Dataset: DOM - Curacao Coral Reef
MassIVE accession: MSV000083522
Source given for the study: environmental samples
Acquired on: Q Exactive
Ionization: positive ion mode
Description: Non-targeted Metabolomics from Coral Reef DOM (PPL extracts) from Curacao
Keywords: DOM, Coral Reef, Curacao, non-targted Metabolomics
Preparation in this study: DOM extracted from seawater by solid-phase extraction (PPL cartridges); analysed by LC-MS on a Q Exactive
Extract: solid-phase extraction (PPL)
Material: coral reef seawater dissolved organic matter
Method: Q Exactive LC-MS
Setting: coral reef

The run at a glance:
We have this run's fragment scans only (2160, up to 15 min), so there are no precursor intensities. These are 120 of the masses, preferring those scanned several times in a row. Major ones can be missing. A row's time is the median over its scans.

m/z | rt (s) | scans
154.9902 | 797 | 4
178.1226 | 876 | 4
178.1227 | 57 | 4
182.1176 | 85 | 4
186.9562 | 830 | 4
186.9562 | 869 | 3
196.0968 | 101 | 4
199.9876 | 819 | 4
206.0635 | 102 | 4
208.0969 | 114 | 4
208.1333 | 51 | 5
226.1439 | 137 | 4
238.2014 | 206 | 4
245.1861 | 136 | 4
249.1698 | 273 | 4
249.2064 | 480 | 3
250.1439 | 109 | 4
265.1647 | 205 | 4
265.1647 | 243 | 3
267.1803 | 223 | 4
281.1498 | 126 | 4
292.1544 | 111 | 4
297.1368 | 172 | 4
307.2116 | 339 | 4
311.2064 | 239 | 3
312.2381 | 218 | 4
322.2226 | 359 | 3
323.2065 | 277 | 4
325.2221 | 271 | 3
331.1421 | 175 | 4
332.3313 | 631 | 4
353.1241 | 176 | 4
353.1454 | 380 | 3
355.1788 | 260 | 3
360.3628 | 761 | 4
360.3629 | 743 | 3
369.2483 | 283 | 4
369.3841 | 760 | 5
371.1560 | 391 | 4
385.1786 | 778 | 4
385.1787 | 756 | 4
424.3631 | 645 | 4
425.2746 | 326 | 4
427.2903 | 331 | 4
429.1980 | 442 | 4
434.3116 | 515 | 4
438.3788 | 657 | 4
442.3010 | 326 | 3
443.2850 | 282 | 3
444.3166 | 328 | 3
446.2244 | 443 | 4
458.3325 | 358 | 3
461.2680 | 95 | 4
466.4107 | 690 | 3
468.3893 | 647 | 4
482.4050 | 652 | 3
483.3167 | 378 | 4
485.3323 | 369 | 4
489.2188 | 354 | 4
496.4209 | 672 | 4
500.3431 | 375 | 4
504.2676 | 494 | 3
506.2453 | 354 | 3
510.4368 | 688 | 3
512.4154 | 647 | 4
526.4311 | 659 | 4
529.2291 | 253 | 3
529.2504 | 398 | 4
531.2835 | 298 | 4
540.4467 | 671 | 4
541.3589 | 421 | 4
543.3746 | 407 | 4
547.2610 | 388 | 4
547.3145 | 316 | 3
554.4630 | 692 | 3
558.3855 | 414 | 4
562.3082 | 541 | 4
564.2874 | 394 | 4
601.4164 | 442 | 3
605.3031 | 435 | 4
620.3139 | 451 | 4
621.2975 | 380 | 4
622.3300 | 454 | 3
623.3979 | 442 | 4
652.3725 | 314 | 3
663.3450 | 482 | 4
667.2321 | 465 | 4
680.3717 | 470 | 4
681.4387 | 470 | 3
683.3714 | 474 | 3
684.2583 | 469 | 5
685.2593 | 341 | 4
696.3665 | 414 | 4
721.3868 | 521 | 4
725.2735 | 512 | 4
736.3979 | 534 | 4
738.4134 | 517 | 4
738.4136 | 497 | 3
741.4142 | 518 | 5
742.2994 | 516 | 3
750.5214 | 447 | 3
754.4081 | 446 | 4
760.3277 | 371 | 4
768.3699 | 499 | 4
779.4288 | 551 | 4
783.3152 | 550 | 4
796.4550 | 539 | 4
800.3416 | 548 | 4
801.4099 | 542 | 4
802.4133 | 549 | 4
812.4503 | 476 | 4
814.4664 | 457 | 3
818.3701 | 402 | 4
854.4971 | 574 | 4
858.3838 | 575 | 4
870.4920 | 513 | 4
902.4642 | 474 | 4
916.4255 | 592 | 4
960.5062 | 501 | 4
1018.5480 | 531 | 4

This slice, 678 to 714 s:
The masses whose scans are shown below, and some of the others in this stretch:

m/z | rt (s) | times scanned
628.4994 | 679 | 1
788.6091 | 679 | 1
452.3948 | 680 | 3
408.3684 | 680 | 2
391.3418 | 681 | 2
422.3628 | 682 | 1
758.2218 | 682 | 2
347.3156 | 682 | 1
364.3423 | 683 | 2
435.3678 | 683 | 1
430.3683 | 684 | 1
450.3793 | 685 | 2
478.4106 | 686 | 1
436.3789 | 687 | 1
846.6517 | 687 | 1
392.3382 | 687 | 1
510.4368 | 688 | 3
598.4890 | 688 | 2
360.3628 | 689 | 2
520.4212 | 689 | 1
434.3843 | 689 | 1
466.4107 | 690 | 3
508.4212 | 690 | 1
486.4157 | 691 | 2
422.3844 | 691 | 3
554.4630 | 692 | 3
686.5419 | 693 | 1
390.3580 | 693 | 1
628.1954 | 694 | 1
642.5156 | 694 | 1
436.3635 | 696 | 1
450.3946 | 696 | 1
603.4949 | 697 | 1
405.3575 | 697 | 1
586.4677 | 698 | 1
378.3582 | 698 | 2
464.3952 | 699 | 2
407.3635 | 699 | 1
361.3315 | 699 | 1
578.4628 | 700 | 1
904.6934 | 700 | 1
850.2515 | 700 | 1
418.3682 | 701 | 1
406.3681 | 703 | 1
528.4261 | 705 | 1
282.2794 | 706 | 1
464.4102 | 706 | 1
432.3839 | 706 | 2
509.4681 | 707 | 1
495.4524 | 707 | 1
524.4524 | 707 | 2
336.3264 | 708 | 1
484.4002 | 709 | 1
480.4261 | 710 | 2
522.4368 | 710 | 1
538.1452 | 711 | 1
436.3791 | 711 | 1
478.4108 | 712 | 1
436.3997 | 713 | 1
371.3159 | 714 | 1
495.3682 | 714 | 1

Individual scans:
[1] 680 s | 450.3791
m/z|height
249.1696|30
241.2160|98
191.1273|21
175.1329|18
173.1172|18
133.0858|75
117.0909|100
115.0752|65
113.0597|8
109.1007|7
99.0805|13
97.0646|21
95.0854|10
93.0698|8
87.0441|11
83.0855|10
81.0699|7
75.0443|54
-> Assigned product ions: 241.2160 C15H29O2+, 117.0909 C6H13O2+. Ion formula C24H52NO6+; adduct and structure open. Estimated probability 0.96.

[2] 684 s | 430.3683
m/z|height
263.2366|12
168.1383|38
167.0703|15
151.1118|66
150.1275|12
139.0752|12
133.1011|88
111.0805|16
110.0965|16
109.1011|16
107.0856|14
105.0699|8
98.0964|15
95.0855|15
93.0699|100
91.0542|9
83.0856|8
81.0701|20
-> Fragments: 168.1383 C10H18NO+, 151.1118 C10H15O+, 133.1011 C10H13+, 111.0805 C7H11O+, 93.0699 C7H9+, 81.0701 C6H9+. Ion formula C28H48NO2+; adduct and structure open. Estimated probability 1.00.

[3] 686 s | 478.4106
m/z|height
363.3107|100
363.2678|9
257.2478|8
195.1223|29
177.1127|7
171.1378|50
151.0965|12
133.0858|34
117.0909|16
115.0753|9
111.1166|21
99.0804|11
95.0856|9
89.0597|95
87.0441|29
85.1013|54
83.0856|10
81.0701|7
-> Assigned ions: 363.3107 C20H43O5+, 85.1013 C6H13+. C26H56NO6+; most likely C26H52O6 as [M+NH4]+. No structure assigned. Estimated probability 0.96.

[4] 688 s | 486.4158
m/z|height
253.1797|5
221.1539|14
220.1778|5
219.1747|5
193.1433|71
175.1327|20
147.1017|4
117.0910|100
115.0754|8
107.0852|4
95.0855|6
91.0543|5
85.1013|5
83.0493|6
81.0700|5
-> Assigned product ions: 221.1539 C14H21O2+, 193.1433 C9H21O4+, 175.1327 C9H19O3+, 117.0910 C6H13O2+. The ion is best explained as C28H56NO5+.

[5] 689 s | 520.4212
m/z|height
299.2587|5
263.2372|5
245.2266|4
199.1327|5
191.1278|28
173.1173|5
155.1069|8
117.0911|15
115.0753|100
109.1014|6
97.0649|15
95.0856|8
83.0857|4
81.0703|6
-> Fragments: 191.1278 C9H19O4+, 115.0753 C6H11O2+. C28H58NO7+; most likely C28H54O7 as [M+NH4]+. No structure assigned. Estimated probability 0.97.

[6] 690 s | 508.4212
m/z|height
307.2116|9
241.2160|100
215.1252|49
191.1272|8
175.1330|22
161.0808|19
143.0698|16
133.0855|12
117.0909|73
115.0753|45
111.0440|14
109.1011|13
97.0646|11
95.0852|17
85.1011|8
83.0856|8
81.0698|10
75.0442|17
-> C27H58NO7+; most likely C27H54O7 as [M+NH4]+. No structure assigned. Estimated probability 0.97.

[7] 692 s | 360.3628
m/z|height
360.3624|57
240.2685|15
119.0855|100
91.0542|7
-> Assigned product ions: 240.2685 C16H34N+, 119.0855 C9H11+, 91.0542 C7H7+. [M]+ of C25H46N; a weak lead is (4-ethylphenyl)methyl-dimethyl-tetradecylazanium, CCCCCCCCCCCCCC[N+](C)(C)Cc1ccc(CC)cc1 or something close to it. Estimated probability 0.62. Class: Benzene and substituted derivatives.

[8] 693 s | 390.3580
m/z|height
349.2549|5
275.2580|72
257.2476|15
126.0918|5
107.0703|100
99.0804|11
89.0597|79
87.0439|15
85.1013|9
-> Assigned ions: 275.2580 C16H35O3+, 257.2476 C16H33O2+, 107.0703 C4H11O3+, 87.0439 C4H7O2+. Tentative composition C22H48NO4+. Estimated probability 0.86.

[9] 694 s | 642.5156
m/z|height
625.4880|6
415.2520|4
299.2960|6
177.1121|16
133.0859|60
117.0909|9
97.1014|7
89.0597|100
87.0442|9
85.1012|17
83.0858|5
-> Peaks explained: 177.1121 C8H17O4+, 133.0859 C6H13O3+, 89.0597 C4H9O2+, 85.1012 C6H13+. [M+NH4]+ of C33H68O10; a weak lead is CCCCCCCCCCCCCCCOCCOCCOCCOCCOCCOCCOCCOCCOCCO or something close to it. Estimated probability 0.51. Class: Organooxygen compounds.

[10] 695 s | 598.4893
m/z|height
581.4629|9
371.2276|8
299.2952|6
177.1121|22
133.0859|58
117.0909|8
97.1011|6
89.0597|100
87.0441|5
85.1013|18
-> Fragments: 581.4629 C31H65O9+, 371.2276 C16H35O9+, 299.2952 C19H39O2+, 117.0909 C6H13O2+, 97.1011 C7H13+, 85.1013 C6H13+. [M+NH4]+ of C31H64O9; a weak lead is CCCCCCCCCCCCCCCOCCOCCOCCOCCOCCOCCOCCOCCO or something close to it. Estimated probability 0.68. Class: Organooxygen compounds.

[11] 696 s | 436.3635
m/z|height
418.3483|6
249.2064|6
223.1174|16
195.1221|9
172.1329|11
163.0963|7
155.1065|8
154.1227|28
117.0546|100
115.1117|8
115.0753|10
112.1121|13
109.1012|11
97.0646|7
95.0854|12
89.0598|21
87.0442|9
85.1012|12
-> Ion formula C23H50NO6+; adduct and structure open. This scan alone may not settle the call. Estimated probability 0.96.

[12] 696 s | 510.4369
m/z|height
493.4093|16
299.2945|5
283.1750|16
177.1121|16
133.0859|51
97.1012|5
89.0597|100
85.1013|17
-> Assigned product ions: 493.4093 C27H57O7+, 283.1750 C12H27O7+, 97.1012 C7H13+, 85.1013 C6H13+. [M+NH4]+ of C27H56O7; a weak lead is CCCCCCCCCCCCCCCOCCOCCOCCOCCOCCOCCO or something close to it. Estimated probability 0.51. Class: Organooxygen compounds.

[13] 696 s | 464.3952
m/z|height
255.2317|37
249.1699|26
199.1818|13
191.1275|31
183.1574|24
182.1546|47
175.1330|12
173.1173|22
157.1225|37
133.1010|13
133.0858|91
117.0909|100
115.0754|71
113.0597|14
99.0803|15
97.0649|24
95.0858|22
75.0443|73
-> Ion formula C25H54NO6+; adduct and structure open. Estimated probability 0.92. Class: Fatty Acyls. This scan alone may not settle the call.

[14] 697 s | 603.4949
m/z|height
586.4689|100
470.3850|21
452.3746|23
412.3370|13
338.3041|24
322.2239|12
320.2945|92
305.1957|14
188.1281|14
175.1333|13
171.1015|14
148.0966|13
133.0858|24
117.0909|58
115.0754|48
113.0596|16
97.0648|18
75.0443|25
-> Tentative composition C33H67N2O7+. This ion alone may not settle the call. Estimated probability 0.76.

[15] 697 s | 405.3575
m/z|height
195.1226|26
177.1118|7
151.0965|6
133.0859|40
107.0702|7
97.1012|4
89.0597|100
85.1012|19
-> Peaks explained: 195.1226 C8H19O5+, 151.0965 C6H15O4+, 107.0702 C4H11O3+, 97.1012 C7H13+, 85.1012 C6H13+. Ion formula C23H49O5+; adduct and structure open. Estimated probability 0.99. Class: Organooxygen compounds.

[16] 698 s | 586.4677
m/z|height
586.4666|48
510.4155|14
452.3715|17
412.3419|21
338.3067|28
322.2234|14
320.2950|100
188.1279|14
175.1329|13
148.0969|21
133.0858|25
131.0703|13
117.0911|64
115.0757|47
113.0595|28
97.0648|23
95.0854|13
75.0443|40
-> Assigned ions: 320.2950 C21H38NO+, 117.0911 C6H13O2+, 115.0757 C6H11O2+. Tentative composition C33H64NO7+. Estimated probability 0.82.

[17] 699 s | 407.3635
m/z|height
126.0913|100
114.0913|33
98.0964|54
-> Peaks explained: 126.0913 C7H12NO+, 98.0964 C6H12N+. Ion formula C25H47N2O2+; adduct and structure open. Estimated probability 0.99.

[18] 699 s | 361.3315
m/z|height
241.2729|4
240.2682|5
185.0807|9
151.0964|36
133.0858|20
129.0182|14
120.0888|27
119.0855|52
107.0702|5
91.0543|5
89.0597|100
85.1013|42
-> Assigned product ions: 151.0964 C6H15O4+, 119.0855 C9H11+, 85.1013 C6H13+. Likely 2-[2-(2-pentadecoxyethoxy)ethoxy]ethanol, CCCCCCCCCCCCCCCOCCOCCOCCO or a close isomer (C21H44O4, [M+H]+). Estimated probability 0.71. Class: Organooxygen compounds.

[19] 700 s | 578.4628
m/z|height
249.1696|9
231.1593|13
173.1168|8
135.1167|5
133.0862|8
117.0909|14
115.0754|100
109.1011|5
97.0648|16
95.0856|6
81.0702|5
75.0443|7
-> Formula candidates: C31H64NO8+, score 0.74. The first would be C31H60O8 as [M+NH4]+. Assuming C31H64NO8+: fragment formulas: 115.0754 C6H11O2+, 97.0648 C6H9O+.

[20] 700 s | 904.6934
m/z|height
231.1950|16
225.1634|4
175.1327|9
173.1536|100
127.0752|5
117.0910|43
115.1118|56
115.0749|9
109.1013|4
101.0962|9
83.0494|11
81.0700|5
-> Peaks explained: 173.1536 C10H21O2+, 117.0910 C6H13O2+, 115.1118 C7H15O+. Tentative composition C46H98NO15+. Estimated probability 0.66.
Ranked candidates for C46H94O15 [M+NH4]+:
  CCCCOCC(C)OCC(C)OCC(C)OCC(C)OCC(C)OCC(C)OCC(C)OCC(C)OCC(C)OCC(C)OCC(C)OCC(C)OCC(C)OCC(C)O, p=43%
  CCCCOC(C)COC(C)COC(C)COC(C)COC(C)COC(C)COC(C)COC(C)COC(C)COC(C)COC(C)COC(C)COC(C)COC(C)CO, p=9%
  none of these, p=48%

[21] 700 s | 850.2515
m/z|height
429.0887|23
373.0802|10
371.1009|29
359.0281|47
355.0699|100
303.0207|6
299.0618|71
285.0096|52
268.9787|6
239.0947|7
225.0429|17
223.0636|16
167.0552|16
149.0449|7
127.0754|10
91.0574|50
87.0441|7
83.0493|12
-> Likely siloxane background ion. Estimated probability 0.95.

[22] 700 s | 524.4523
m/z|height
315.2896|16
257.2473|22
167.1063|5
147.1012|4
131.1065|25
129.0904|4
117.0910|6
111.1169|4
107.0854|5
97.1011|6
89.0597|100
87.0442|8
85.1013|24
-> Assigned ions: 257.2473 C16H33O2+, 131.1065 C7H15O2+, 87.0442 C4H7O2+, 85.1013 C6H13+. C28H62NO7+; most likely C28H58O7 as [M+NH4]+. No structure assigned. Estimated probability 0.96. Class: Organooxygen compounds.

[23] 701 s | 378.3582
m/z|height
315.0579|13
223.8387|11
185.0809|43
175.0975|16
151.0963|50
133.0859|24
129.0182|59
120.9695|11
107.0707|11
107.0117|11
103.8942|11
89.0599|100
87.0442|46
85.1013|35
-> Elutes with scan 18, and together they fit one molecule, C21H44O4, as [M+H]+ there and [M+NH4]+ here. So this ion is probably C21H48NO4+.
Ranked candidates for C21H44O4 [M+NH4]+:
  2-[2-(2-pentadecoxyethoxy)ethoxy]ethanol, CCCCCCCCCCCCCCCOCCOCCOCCO, p=46%
  none of these, p=54%

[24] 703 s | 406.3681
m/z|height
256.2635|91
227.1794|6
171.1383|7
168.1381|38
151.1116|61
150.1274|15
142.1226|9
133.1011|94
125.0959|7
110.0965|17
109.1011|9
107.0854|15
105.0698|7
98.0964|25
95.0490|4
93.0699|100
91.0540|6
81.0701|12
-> Assigned product ions: 256.2635 C16H34NO+, 133.1011 C10H13+, 93.0699 C7H9+. Ion formula C26H48NO2+; adduct and structure open. Estimated probability 0.96.

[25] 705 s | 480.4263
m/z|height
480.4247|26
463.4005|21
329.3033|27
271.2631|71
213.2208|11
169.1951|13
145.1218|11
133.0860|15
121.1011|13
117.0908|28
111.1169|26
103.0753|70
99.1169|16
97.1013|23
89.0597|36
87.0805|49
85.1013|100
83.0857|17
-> C26H58NO6+; most likely C26H54O6 as [M+NH4]+. No structure assigned. Estimated probability 0.87. Class: Organooxygen compounds.
Ranked candidates for C26H54O6 [M+NH4]+:
  CCCCCCCCCCCCOCCOCC(C)OCC(C)OCC(C)OCC(C)O (in silico), p=10%
  none of these, p=90%

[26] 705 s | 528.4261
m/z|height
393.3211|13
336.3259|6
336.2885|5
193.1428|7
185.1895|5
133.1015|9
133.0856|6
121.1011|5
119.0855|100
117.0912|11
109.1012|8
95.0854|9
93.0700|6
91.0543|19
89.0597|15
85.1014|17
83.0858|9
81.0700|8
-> Fragment formulas: 119.0855 C9H11+, 91.0543 C7H7+. Tentative composition C30H58NO6+. Estimated probability 0.86.

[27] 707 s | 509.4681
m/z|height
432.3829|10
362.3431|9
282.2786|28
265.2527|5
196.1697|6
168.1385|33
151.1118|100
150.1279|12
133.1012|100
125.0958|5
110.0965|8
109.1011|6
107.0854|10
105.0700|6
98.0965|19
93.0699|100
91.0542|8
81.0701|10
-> Formula candidates: C31H61N2O3+, score 0.81. The first would be C31H60N2O3 as [M+H]+. By mass alone: 168.1385 C10H18NO+, 151.1118 C10H15O+, 133.1012 C10H13+, 98.0965 C6H12N+, 93.0699 C7H9+.

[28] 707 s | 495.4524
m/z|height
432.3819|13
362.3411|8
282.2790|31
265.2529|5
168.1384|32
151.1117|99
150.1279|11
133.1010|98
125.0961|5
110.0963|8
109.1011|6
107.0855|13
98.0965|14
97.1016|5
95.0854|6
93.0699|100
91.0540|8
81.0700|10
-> Tentative composition C30H59N2O3+. This ion alone may not settle the call. Estimated probability 0.89.

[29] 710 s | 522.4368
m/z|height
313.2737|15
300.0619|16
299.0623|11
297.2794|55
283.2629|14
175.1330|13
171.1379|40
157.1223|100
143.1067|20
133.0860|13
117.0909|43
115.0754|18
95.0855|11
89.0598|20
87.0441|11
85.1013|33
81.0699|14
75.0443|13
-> C28H60NO7+; most likely C28H56O7 as [M+NH4]+. No structure assigned. This scan alone may not settle the call. Estimated probability 0.90.

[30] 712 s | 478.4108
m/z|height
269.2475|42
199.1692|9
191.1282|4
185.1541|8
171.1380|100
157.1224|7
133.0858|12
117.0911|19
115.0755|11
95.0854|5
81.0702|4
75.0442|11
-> C26H56NO6+; most likely C26H52O6 as [M+NH4]+. No structure assigned. This scan alone may not settle the call. Estimated probability 0.72.
Ranked candidates for C26H52O6 [M+NH4]+:
  2-[2-[2-(2-hydroxyethoxy)ethoxy]ethoxy]ethyl octadecanoate, CCCCCCCCCCCCCCCCCC(=O)OCCOCCOCCOCCO, p=31%
  none of these, p=69%

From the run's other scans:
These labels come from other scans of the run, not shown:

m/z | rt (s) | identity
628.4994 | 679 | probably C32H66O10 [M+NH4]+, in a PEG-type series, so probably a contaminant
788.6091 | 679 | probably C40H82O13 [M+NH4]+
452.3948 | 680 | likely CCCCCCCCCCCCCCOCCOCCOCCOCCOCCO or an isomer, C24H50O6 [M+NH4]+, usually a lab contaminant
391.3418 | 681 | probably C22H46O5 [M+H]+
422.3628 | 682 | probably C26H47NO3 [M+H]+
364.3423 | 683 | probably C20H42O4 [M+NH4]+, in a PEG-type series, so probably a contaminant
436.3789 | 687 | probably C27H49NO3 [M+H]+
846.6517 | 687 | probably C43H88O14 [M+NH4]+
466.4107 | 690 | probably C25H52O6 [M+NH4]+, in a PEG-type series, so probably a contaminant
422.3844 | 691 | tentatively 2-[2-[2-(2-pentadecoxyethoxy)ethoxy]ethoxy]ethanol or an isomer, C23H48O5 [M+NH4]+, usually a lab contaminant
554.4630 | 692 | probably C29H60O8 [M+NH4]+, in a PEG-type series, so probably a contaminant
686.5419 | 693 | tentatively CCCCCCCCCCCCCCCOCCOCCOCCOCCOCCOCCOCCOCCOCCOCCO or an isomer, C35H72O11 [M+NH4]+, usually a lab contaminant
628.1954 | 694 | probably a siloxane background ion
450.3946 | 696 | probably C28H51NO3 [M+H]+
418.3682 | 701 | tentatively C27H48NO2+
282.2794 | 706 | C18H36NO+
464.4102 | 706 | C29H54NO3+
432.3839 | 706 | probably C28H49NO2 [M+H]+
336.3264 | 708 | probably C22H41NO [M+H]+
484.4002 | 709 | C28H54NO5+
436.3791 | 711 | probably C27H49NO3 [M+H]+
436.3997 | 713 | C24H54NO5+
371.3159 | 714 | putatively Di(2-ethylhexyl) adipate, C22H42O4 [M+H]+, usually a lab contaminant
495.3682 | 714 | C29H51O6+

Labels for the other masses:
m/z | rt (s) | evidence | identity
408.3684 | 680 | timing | probably [M+NH4]+ of the molecule that gives 391.3418 (C22H46O5)
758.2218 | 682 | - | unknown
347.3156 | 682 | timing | probably [M+H]+ of the molecule that gives 364.3423 (C20H42O4), in a PEG-type series, so probably a contaminant
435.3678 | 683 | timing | probably [M+H]+ of the molecule that gives 452.3948 (likely CCCCCCCCCCCCCCOCCOCCOCCOCCOCCO or an isomer), usually a lab contaminant
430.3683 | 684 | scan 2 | C28H48NO2+
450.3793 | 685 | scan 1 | C24H52NO6+
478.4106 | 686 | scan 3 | probably C26H52O6 [M+NH4]+
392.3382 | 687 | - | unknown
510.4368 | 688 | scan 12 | tentatively CCCCCCCCCCCCCCCOCCOCCOCCOCCOCCOCCO or an isomer, C27H56O7 [M+NH4]+, usually a lab contaminant
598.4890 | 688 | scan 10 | tentatively CCCCCCCCCCCCCCCOCCOCCOCCOCCOCCOCCOCCOCCO or an isomer, C31H64O9 [M+NH4]+, usually a lab contaminant
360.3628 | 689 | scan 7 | tentatively (4-ethylphenyl)methyl-dimethyl-tetradecylazanium or an isomer, C25H46N [M]+, usually a lab contaminant
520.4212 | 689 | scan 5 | probably C28H54O7 [M+NH4]+
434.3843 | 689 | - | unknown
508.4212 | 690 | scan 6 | probably C27H54O7 [M+NH4]+
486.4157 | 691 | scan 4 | C28H56NO5+
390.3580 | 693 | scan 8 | tentatively C22H48NO4+
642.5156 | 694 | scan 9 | tentatively CCCCCCCCCCCCCCCOCCOCCOCCOCCOCCOCCOCCOCCOCCO or an isomer, C33H68O10 [M+NH4]+, usually a lab contaminant
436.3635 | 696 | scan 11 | probably C23H50NO6+
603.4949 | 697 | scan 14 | tentatively C33H67N2O7+
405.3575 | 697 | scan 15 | C23H49O5+
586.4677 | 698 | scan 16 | tentatively C33H64NO7+
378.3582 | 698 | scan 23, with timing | probably [M+NH4]+ of the molecule that gives 361.3315 (likely 2-[2-(2-pentadecoxyethoxy)ethoxy]ethanol or an isomer), usually a lab contaminant
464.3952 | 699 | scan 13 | probably C25H54NO6+
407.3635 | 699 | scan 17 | C25H47N2O2+
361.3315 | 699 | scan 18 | likely 2-[2-(2-pentadecoxyethoxy)ethoxy]ethanol or an isomer, C21H44O4 [M+H]+, usually a lab contaminant
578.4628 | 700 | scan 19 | unknown
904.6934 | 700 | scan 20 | tentatively C46H98NO15+
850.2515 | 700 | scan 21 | probably a siloxane background ion
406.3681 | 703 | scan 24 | C26H48NO2+
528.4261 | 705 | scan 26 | tentatively C30H58NO6+
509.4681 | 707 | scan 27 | unknown
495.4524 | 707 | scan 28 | tentatively C30H59N2O3+
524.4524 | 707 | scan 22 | probably C28H58O7 [M+NH4]+
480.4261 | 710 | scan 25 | probably C26H54O6 [M+NH4]+
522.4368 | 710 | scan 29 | probably C28H56O7 [M+NH4]+
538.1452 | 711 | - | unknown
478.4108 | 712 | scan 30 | probably C26H52O6 [M+NH4]+

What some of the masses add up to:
- At 680 s, 2 masses probably come from one molecule, likely CCCCCCCCCCCCCCOCCOCCOCCOCCOCCO or an isomer (C24H50O6), usually a lab contaminant: 452.3948 [M+NH4]+ and 435.3678 [M+H]+.
- At 681 s, 2 masses probably come from one molecule, C22H46O5: 391.3418 [M+H]+ and 408.3684 [M+NH4]+.
- At 683 s, 2 masses probably come from one molecule, C20H42O4, in a PEG-type series, so probably a contaminant: 364.3423 [M+NH4]+ and 347.3156 [M+H]+.
- At 699 s, 2 masses probably come from one molecule, likely 2-[2-(2-pentadecoxyethoxy)ethoxy]ethanol or an isomer (C21H44O4), usually a lab contaminant: 361.3315 [M+H]+ and 378.3582 [M+NH4]+.